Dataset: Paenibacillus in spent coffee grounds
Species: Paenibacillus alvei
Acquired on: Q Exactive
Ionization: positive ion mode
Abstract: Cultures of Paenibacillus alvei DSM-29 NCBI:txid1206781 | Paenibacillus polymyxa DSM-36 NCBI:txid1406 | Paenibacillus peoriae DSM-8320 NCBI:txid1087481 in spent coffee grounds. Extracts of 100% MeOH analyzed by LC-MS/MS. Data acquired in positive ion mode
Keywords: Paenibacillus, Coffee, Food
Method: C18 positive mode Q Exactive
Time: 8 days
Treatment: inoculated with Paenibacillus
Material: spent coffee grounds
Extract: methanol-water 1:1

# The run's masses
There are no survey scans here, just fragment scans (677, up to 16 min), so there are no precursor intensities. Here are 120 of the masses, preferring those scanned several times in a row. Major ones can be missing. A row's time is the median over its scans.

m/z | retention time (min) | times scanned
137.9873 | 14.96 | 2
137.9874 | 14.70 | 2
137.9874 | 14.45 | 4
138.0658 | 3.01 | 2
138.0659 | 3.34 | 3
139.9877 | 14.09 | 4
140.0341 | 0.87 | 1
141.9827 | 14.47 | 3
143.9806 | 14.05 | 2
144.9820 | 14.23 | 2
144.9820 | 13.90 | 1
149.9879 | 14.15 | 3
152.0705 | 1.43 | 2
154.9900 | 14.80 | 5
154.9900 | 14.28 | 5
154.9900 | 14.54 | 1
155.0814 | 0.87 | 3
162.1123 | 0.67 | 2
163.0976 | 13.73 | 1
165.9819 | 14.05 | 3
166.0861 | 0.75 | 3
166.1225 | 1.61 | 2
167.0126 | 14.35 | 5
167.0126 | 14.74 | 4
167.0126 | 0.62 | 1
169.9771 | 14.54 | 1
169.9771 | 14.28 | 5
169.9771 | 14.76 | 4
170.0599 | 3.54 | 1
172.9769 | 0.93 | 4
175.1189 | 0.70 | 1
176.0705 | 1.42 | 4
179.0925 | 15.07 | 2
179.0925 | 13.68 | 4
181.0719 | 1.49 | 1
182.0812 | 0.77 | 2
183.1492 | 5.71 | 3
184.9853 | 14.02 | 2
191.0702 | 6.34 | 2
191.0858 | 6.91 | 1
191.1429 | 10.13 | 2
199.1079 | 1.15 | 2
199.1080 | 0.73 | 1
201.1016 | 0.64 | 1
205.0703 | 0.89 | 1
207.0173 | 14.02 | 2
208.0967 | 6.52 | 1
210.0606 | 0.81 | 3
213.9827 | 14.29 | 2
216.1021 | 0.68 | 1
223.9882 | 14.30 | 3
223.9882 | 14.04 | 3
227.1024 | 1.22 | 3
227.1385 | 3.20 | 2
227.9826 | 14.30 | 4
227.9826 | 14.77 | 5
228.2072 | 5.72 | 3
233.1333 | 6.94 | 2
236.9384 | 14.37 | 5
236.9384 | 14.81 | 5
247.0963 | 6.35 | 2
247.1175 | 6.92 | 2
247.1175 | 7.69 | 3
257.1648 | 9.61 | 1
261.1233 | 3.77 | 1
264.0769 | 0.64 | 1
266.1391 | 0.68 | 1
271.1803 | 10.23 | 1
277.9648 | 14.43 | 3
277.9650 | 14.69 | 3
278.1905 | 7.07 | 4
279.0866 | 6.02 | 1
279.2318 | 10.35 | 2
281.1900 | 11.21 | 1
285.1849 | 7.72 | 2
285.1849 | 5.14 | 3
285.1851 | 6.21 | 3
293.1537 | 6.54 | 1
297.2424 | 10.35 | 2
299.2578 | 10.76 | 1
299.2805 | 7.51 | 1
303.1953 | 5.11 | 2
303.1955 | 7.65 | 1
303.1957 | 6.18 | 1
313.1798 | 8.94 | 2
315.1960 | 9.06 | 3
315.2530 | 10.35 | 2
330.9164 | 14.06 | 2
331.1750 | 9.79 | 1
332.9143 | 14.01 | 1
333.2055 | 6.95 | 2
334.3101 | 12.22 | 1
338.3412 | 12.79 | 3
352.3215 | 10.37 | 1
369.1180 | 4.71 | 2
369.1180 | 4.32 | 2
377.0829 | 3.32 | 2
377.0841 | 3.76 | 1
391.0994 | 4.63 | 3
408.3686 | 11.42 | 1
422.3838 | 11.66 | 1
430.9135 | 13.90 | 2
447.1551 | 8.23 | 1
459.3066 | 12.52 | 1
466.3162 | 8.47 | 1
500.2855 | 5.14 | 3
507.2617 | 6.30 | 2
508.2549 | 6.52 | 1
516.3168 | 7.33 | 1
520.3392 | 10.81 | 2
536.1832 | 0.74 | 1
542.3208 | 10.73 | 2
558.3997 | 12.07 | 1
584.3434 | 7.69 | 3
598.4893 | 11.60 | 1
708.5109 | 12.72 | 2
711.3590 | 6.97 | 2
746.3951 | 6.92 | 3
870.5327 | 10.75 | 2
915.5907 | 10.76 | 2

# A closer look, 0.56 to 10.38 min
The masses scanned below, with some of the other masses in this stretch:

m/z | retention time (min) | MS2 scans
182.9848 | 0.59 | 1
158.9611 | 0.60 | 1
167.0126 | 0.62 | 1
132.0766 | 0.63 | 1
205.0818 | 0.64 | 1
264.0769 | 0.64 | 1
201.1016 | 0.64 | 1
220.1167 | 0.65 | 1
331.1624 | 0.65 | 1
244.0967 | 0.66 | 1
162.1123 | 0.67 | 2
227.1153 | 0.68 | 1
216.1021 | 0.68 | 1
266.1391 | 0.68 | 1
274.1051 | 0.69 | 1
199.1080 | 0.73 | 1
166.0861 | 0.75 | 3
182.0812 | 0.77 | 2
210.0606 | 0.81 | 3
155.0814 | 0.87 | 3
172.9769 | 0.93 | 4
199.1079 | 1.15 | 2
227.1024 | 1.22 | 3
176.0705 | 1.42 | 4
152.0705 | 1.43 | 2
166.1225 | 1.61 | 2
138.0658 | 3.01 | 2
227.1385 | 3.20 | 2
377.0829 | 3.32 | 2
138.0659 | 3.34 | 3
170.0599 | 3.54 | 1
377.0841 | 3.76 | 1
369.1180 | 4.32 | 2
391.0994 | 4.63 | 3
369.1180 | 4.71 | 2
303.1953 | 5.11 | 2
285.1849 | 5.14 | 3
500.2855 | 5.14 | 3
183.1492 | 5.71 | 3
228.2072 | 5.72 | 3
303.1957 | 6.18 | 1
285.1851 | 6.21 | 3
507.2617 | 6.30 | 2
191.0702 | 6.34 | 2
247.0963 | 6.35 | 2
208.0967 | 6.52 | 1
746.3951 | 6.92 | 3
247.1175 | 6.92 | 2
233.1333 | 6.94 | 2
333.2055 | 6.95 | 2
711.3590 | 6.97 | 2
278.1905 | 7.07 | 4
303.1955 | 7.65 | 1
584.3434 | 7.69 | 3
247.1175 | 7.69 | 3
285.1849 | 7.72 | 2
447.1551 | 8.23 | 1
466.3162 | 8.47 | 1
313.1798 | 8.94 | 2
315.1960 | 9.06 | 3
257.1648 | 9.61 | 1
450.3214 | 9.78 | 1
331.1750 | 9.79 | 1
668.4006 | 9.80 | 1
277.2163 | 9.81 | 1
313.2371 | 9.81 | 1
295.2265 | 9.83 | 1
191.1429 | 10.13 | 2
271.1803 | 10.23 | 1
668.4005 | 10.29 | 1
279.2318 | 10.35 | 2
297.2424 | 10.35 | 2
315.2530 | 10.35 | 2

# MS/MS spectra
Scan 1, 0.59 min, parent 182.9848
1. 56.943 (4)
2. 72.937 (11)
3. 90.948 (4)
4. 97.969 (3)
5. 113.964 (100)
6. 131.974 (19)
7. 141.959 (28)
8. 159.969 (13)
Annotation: Likely inorganic or metal-containing ion.

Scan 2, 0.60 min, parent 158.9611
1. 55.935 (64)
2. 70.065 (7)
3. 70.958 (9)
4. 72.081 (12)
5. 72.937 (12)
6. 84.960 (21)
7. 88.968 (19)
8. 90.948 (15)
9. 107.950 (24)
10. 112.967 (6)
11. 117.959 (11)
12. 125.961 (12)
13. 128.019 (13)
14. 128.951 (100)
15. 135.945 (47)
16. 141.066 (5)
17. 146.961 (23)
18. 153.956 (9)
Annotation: Likely inorganic or metal-containing ion.

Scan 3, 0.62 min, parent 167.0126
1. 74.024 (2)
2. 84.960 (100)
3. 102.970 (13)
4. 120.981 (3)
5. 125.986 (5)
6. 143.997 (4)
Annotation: Reads as calcium adduct ion (CaC5H7N2O2+).

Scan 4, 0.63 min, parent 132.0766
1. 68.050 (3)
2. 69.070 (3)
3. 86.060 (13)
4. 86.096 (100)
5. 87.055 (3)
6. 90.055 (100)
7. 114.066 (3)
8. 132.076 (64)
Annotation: Likely Creatine, CN(CC(=O)O)C(=N)N (C4H9N3O2, [M+H]+).

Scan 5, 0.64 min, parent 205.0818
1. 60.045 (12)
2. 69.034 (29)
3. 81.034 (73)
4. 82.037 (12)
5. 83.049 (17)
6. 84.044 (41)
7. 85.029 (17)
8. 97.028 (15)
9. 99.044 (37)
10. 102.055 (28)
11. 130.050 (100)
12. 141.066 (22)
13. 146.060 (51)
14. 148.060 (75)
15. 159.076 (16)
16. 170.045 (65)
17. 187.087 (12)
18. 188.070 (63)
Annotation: Precursor loses H2O + NH3 to 170.045, CH2O2 to 159.076, CH2O2 + H2O to 141.066, C2H5NO2 to 130.050. Fragment formulas: 170.045 C7H8NO4+, 148.060 C5H10NO4+, 130.050 C5H8NO3+, 81.034 C5H5O+. Likely glycyl-glutamate, NCC(=O)NC(CCC(=O)O)C(=O)O or a close isomer (C7H12N2O5, [M+H]+).

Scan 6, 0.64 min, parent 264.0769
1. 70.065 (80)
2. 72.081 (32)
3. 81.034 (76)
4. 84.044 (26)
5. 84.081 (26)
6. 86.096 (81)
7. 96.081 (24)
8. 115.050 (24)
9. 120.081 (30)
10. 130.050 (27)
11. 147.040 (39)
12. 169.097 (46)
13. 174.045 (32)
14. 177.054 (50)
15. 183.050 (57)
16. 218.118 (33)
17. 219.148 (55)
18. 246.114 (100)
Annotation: Small ions: 120.081 C8H10N+, 84.044 C4H6NO+, 81.034 C5H5O+, 72.081 C4H10N+, 70.065 C4H8N+.

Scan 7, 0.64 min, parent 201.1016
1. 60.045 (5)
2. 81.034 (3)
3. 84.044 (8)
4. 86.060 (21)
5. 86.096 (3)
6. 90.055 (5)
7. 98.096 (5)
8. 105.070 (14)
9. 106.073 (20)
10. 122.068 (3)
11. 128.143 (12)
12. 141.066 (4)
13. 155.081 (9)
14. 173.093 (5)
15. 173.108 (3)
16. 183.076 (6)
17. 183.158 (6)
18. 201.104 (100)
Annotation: Precursor loses CO to 173.108. Small ions: 105.070 C8H9+, 98.096 C6H12N+, 86.060 C4H8NO+, 84.044 C4H6NO+, 60.045 C2H6NO+.

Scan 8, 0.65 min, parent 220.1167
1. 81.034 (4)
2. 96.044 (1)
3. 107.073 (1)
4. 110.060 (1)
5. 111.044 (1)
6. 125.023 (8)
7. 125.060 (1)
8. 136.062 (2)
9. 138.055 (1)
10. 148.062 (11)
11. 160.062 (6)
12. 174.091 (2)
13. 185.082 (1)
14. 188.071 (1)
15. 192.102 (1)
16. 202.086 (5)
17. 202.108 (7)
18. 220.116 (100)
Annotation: Small ions: 160.062 C7H6N5+, 148.062 C6H6N5+.

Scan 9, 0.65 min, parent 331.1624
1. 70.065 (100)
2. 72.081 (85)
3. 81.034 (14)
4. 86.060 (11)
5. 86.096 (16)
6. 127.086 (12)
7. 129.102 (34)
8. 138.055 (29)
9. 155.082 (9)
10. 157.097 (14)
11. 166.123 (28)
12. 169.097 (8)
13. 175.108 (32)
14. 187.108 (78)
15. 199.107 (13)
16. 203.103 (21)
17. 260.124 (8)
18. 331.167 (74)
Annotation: Small ions: 166.123 C10H16NO+, 138.055 C7H8NO2+, 129.102 C6H13N2O+, 72.081 C4H10N+, 70.065 C4H8N+.

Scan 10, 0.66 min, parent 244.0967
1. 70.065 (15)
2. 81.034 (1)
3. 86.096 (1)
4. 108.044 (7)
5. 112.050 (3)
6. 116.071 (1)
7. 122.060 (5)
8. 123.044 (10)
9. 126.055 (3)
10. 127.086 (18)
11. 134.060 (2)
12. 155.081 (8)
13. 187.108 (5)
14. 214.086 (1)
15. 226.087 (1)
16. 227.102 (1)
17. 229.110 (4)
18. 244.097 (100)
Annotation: Best ion formula, uncertain: C14H14NO3+. A better scan would help confirm this.

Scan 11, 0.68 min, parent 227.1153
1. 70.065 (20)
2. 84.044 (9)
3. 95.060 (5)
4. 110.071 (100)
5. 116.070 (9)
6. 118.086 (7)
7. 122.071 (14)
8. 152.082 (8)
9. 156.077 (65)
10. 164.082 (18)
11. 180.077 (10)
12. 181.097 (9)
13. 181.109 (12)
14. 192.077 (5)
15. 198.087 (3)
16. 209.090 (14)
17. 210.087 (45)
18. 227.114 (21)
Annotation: Tentatively Carnosine, NCCC(=O)NC(Cc1cnc[nH]1)C(=O)O or a related isomer (C9H14N4O3, [M+H]+).
Candidates for C9H14N4O3 [M+H]+, with the chance of each:
Carnosine, NCCC(=O)NC(Cc1cnc[nH]1)C(=O)O (0.27)
Alanylhistidine, CC(N)C(=O)NC(Cc1cnc[nH]1)C(=O)O (0.07)
something else (0.66)

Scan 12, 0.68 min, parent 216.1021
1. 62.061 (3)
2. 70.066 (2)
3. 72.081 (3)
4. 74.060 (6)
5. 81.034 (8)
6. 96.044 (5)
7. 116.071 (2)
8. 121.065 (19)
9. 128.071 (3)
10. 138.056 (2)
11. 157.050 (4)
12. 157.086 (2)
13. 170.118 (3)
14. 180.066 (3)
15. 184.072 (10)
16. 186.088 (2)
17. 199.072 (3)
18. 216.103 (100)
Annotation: Precursor loses C6H6 to 138.056. Small ions: 121.065 C8H9O+, 96.044 C5H6NO+, 81.034 C5H5O+, 70.066 C4H8N+.

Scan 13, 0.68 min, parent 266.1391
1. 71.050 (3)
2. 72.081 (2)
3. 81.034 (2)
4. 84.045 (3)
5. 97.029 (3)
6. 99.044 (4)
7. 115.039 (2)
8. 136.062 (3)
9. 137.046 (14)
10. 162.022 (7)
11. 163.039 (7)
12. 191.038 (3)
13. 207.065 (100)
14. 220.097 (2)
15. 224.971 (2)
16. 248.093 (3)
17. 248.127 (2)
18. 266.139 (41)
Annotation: Precursor loses C3H9N to 207.065. Fragment formulas: 207.065 C11H11O4+, 163.039 C9H7O3+, 99.044 C5H7O2+. Likely Caffeoylcholine, C[N+](C)(C)CCOC(=O)C=Cc1ccc(O)c(O)c1 or a close isomer (C14H20NO4, [M]+).
Candidates for C14H20NO4 [M]+, with the chance of each:
Caffeoylcholine, C[N+](C)(C)CCOC(=O)C=Cc1ccc(O)c(O)c1 (0.24)
something else (0.76)

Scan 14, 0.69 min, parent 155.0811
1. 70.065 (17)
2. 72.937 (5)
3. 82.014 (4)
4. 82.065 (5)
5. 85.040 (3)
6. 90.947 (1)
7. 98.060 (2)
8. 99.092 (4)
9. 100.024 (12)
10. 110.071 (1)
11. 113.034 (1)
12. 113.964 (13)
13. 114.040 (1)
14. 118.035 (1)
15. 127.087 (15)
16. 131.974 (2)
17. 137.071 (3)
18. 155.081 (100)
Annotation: Precursor loses H2O to 137.071, CO to 127.087. Fragment formulas: 127.087 C6H11N2O+, 82.065 C5H8N+, 70.065 C4H8N+. Likely Cyclo-prolylglycine, O=C1NCC(=O)N2CCCC12 or a close isomer (C7H10N2O2, [M+H]+).

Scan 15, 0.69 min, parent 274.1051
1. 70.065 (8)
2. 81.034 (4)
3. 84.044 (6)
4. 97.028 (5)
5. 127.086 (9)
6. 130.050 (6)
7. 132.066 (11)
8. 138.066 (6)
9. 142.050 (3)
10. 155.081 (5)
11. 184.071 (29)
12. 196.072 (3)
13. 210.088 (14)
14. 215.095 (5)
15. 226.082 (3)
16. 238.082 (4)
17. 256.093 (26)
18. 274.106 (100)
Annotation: Small ions: 138.066 C6H8N3O+, 132.066 C5H10NO3+, 127.086 C6H11N2O+, 84.044 C4H6NO+, 70.065 C4H8N+.

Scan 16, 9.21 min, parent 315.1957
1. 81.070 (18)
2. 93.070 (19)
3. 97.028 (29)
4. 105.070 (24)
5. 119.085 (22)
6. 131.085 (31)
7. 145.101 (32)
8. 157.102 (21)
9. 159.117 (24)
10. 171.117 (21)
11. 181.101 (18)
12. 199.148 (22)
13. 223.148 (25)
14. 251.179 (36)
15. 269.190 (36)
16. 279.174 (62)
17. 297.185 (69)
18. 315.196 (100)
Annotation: Fragment formulas: 297.185 C20H25O2+, 279.174 C20H23O+, 251.179 C19H23+, 145.101 C11H13+. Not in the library, but it fragments like Cafestol (CC12CCc3occc3C1CCC13CC(CCC12)C(O)(CO)C3) offset by -2.0157 = -H2. Formula C20H26O3, [M+H]+. The link is tentative.

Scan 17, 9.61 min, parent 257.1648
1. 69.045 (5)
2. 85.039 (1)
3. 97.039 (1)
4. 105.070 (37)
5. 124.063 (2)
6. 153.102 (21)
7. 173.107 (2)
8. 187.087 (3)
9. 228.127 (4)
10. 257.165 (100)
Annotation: Assigned product ions: 153.102 C8H13N2O+, 105.070 C8H9+. Ion C16H21N2O+, likely [M+H]+ of C16H20N2O; structure open.

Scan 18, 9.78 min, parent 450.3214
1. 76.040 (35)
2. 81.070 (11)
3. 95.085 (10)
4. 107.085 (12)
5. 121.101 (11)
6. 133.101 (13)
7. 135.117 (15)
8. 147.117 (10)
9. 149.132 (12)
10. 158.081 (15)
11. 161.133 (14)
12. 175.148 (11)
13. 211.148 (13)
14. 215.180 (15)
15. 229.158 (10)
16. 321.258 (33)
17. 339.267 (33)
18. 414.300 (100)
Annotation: Putatively Glycoursodeoxycholic acid (C26H43NO5, [M+H]+): CC(CCC(=O)NCC(=O)O)C1CCC2C3C(O)CC4CC(O)CCC4(C)C3CCC12C The isomer glycodeoxycholic acid (CC(CCC(=O)NCC(=O)O)C1CCC2C3CCC4CC(O)CCC4(C)C3CC(O)C12C) fits about as well.

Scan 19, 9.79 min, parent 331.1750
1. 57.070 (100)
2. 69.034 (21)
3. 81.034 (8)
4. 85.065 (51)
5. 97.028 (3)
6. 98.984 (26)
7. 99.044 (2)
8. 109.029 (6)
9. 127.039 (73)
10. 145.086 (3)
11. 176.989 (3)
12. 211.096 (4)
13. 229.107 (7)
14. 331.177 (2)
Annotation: Fragment formulas: 127.039 C6H7O3+, 85.065 C5H9O+, 57.070 C4H9+. Best ion formula, uncertain: C16H27O7+.

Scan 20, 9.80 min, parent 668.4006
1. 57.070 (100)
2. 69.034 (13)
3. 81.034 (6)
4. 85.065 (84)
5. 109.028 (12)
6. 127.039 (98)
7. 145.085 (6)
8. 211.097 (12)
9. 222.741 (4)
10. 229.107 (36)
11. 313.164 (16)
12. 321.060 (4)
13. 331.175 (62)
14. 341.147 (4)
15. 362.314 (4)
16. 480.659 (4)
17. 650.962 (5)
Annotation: Assigned product ions: 127.039 C6H7O3+, 57.070 C4H9+. Ion C35H58NO11+, likely [M+NH4]+ of C35H54O11; structure open. Likely class: Prenol lipids.
Candidates for C35H54O11 [M+NH4]+, with the chance of each:
C=C1C2CCC3C4(C)CC(OC5OC(CO)C(O)C(OC(=O)CC(C)C)C5OC(=O)CC(C)C)CC(C(=O)O)C4CCC3(C2)C1O (in silico) (0.16)
something else (0.84)

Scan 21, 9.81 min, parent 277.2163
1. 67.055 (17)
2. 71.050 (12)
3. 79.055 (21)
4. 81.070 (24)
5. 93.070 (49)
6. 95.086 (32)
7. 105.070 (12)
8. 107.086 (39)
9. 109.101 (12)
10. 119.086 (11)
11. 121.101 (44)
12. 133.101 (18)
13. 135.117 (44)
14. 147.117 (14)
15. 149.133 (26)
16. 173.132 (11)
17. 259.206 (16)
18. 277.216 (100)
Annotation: Fragments: 135.117 C10H15+, 121.101 C9H13+, 107.086 C8H11+, 93.070 C7H9+. Ion formula C18H29O2+; adduct and structure open.

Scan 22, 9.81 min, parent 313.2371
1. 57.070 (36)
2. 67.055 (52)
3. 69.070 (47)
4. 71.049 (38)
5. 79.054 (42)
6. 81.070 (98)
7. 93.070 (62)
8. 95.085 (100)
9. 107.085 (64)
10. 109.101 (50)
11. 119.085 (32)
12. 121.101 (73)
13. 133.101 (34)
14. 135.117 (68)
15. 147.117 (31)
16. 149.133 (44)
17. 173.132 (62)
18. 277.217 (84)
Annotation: Fragment formulas: 277.217 C18H29O2+, 135.117 C10H15+, 121.101 C9H13+, 107.085 C8H11+, 95.085 C7H11+, 81.070 C6H9+. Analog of FA 18:2;O; mass difference +15.9949, +O. Formula C18H32O4, [M+H]+. The link is tentative.

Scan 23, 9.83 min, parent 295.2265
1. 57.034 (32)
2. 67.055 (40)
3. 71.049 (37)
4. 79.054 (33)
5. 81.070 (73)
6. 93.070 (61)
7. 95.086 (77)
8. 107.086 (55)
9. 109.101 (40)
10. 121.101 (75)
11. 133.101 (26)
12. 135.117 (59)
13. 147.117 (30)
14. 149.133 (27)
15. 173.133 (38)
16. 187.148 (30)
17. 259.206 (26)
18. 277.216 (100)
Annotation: Elutes with scan 22, and together they fit one molecule, C18H32O4, as [M+H]+ there and [M+H-H2O]+ here. That would make the ion C18H31O3+.

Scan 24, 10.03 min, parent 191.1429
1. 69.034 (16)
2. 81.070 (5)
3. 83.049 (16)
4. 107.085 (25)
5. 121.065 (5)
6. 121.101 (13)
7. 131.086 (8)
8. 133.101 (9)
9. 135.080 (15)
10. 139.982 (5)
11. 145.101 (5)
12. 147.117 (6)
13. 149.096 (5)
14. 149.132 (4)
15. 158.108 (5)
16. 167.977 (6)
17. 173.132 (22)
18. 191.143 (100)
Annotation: Fragment formulas: 173.132 C13H17+, 107.085 C8H11+. Ion C13H19O+, likely [M+H]+ of C13H18O; structure open. Likely class: Organooxygen compounds.
Candidates for C13H18O [M+H]+, with the chance of each:
4-[(E)-but-2-enylidene]-3,5,5-trimethylcyclohex-2-en-1-one, CC=CC=C1C(C)=CC(=O)CC1(C)C (0.28)
Damascenone, CC=CC(=O)C1=C(C)C=CCC1(C)C (0.26)
1,5,9-trimethylbicyclo[4.3.1]deca-4,8-dien-3-one, CC1=CC(=O)CC2(C)CC1CC=C2C (0.04)
4,8,8a-trimethyl-1,4a,5,6-tetrahydronaphthalen-2-one, CC1=CC(=O)CC2(C)C(C)=CCCC12 (0.04)
5,5,7-trimethyl-3,4,4a,6-tetrahydronaphthalen-2-one, CC1=CC2=CC(=O)CCC2C(C)(C)C1 (0.03)
something else (0.35)

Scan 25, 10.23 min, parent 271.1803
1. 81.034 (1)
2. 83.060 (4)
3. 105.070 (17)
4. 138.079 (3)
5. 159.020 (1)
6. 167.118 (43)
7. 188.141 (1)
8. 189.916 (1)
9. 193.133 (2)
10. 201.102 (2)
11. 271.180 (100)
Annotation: Fragments: 201.102 C12H13N2O+, 167.118 C9H15N2O+, 105.070 C8H9+, 83.060 C4H7N2+. Ion C17H23N2O+, likely [M+H]+ of C17H22N2O; structure open.

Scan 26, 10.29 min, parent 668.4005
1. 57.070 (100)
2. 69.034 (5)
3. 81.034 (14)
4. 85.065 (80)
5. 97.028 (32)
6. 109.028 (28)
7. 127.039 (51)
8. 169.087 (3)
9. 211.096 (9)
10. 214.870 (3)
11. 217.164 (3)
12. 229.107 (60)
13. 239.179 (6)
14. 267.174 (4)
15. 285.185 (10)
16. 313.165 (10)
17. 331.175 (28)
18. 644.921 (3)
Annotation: Assigned product ions: 331.175 C16H27O7+, 229.107 C11H17O5+, 127.039 C6H7O3+, 97.028 C5H5O2+, 85.065 C5H9O+, 57.070 C4H9+. Ion C35H58NO11+, likely [M+NH4]+ of C35H54O11; structure open.
Candidates for C35H54O11 [M+NH4]+, with the chance of each:
C=C1C2CCC3C4(C)CC(OC5OC(CO)C(O)C(OC(=O)CC(C)C)C5OC(=O)CC(C)C)CC(C(=O)O)C4CCC3(C2)C1O (in silico) (0.16)
something else (0.84)

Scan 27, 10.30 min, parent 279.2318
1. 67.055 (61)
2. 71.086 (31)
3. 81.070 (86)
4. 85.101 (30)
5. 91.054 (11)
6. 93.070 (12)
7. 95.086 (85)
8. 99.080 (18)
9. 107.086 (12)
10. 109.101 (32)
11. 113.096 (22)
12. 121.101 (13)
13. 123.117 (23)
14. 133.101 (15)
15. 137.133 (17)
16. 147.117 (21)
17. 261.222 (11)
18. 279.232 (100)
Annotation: Peaks explained: 109.101 C8H13+, 95.086 C7H11+, 81.070 C6H9+, 67.055 C5H7+. Ion formula C18H31O2+; adduct and structure open. Likely class: Fatty Acyls.

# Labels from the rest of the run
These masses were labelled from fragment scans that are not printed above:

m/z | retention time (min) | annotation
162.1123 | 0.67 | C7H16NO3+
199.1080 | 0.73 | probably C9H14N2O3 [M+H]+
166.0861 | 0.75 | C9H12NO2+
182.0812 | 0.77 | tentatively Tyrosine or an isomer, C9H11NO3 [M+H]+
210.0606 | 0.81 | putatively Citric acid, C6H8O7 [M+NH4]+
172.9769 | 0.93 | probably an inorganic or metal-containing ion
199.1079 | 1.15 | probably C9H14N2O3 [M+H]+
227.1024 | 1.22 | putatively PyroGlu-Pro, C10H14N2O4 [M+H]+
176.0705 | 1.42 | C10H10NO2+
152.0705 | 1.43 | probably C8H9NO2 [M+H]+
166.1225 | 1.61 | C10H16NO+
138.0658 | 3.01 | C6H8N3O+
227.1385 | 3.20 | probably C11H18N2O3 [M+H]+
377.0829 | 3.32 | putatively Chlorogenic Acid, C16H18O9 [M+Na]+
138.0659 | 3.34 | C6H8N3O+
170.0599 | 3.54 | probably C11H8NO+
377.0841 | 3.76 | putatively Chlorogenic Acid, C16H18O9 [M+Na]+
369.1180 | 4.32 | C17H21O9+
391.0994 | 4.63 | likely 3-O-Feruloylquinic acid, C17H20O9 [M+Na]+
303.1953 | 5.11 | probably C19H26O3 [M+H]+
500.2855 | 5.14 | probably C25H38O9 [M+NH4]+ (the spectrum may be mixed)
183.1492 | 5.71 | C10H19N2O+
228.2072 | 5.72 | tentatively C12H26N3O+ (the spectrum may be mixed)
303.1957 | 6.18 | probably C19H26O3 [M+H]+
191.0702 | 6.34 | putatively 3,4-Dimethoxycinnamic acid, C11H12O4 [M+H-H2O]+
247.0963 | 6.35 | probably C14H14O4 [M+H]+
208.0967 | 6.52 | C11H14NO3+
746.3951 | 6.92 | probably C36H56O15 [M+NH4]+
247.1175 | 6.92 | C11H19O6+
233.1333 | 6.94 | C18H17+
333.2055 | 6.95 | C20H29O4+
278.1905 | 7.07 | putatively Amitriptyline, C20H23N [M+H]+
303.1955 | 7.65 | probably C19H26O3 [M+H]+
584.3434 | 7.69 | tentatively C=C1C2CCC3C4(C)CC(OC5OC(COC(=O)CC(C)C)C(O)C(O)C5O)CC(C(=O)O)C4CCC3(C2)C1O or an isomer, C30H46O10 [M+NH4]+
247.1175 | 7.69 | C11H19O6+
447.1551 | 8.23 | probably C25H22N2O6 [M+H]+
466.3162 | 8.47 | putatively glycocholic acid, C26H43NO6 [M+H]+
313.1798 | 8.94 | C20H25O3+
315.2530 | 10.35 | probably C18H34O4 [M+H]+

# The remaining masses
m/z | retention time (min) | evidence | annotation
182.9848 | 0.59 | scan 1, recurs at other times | probably an inorganic or metal-containing ion (perhaps background, or a peak's tail)
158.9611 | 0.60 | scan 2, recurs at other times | probably an inorganic or metal-containing ion (perhaps background, or a peak's tail)
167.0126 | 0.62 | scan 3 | probably a calcium adduct ion
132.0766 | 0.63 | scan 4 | likely Creatine, C4H9N3O2 [M+H]+
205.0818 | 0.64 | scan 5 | likely glycyl-glutamate or an isomer, C7H12N2O5 [M+H]+
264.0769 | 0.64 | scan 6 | unknown
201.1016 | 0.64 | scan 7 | unknown
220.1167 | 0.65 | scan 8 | unknown
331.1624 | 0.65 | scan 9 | unknown
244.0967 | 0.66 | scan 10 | tentatively C14H14NO3+
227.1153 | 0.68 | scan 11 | tentatively Carnosine or an isomer, C9H14N4O3 [M+H]+
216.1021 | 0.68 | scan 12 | unknown
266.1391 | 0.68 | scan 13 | likely Caffeoylcholine or an isomer, C14H20NO4 [M]+
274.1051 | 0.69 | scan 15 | unknown
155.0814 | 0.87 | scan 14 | likely Cyclo-prolylglycine or an isomer, C7H10N2O2 [M+H]+
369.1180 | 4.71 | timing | probably [M+H]+ of the molecule that gives 391.0994 (likely 3-O-Feruloylquinic acid)
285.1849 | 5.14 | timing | probably [M+H-H2O]+ of the molecule that gives 303.1953 (C19H26O3)
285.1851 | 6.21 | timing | probably [M+H-H2O]+ of the molecule that gives 303.1957 (C19H26O3)
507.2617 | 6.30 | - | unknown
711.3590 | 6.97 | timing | probably [M+H-H2O]+ of the molecule that gives 746.3951 (C36H56O15)
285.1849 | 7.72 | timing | probably [M+H-H2O]+ of the molecule that gives 303.1955 (C19H26O3)
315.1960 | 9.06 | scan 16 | probably C20H26O3 [M+H]+
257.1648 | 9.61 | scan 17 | probably C16H20N2O [M+H]+
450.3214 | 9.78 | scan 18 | putatively Glycoursodeoxycholic acid or an isomer, C26H43NO5 [M+H]+
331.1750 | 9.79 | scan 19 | tentatively C16H27O7+
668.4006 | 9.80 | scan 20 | probably C35H54O11 [M+NH4]+
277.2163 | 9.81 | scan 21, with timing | probably [M+H-2H2O]+ of the molecule that gives 313.2371 (C18H32O4)
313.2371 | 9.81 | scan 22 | probably C18H32O4 [M+H]+
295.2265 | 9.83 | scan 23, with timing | probably [M+H-H2O]+ of the molecule that gives 313.2371 (C18H32O4)
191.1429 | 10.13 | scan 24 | probably C13H18O [M+H]+
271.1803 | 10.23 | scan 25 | probably C17H22N2O [M+H]+
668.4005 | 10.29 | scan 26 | probably C35H54O11 [M+NH4]+
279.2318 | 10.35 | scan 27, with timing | probably [M+H-2H2O]+ of the molecule that gives 315.2530 (C18H34O4)
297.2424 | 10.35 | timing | probably [M+H-H2O]+ of the molecule that gives 315.2530 (C18H34O4)

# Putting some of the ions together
- At 4.63 min, 2 masses probably come from one molecule, likely 3-O-Feruloylquinic acid (C17H20O9): 391.0994 [M+Na]+ and 369.1180 [M+H]+.
- At 5.11 min, 2 masses probably come from one molecule, C19H26O3: 303.1953 [M+H]+ and 285.1849 [M+H-H2O]+.
- At 6.18 min, 2 masses probably come from one molecule, C19H26O3: 303.1957 [M+H]+ and 285.1851 [M+H-H2O]+.
- At 6.92 min, 2 masses probably come from one molecule, C36H56O15: 746.3951 [M+NH4]+ and 711.3590 [M+H-H2O]+.
- At 7.65 min, 2 masses probably come from one molecule, C19H26O3: 303.1955 [M+H]+ and 285.1849 [M+H-H2O]+.
- At 9.81 min, 3 masses probably come from one molecule, C18H32O4: 313.2371 [M+H]+, 295.2265 [M+H-H2O]+ and 277.2163 [M+H-2H2O]+.
- At 10.35 min, 3 masses probably come from one molecule, C18H34O4: 315.2530 [M+H]+, 297.2424 [M+H-H2O]+ and 279.2318 [M+H-2H2O]+.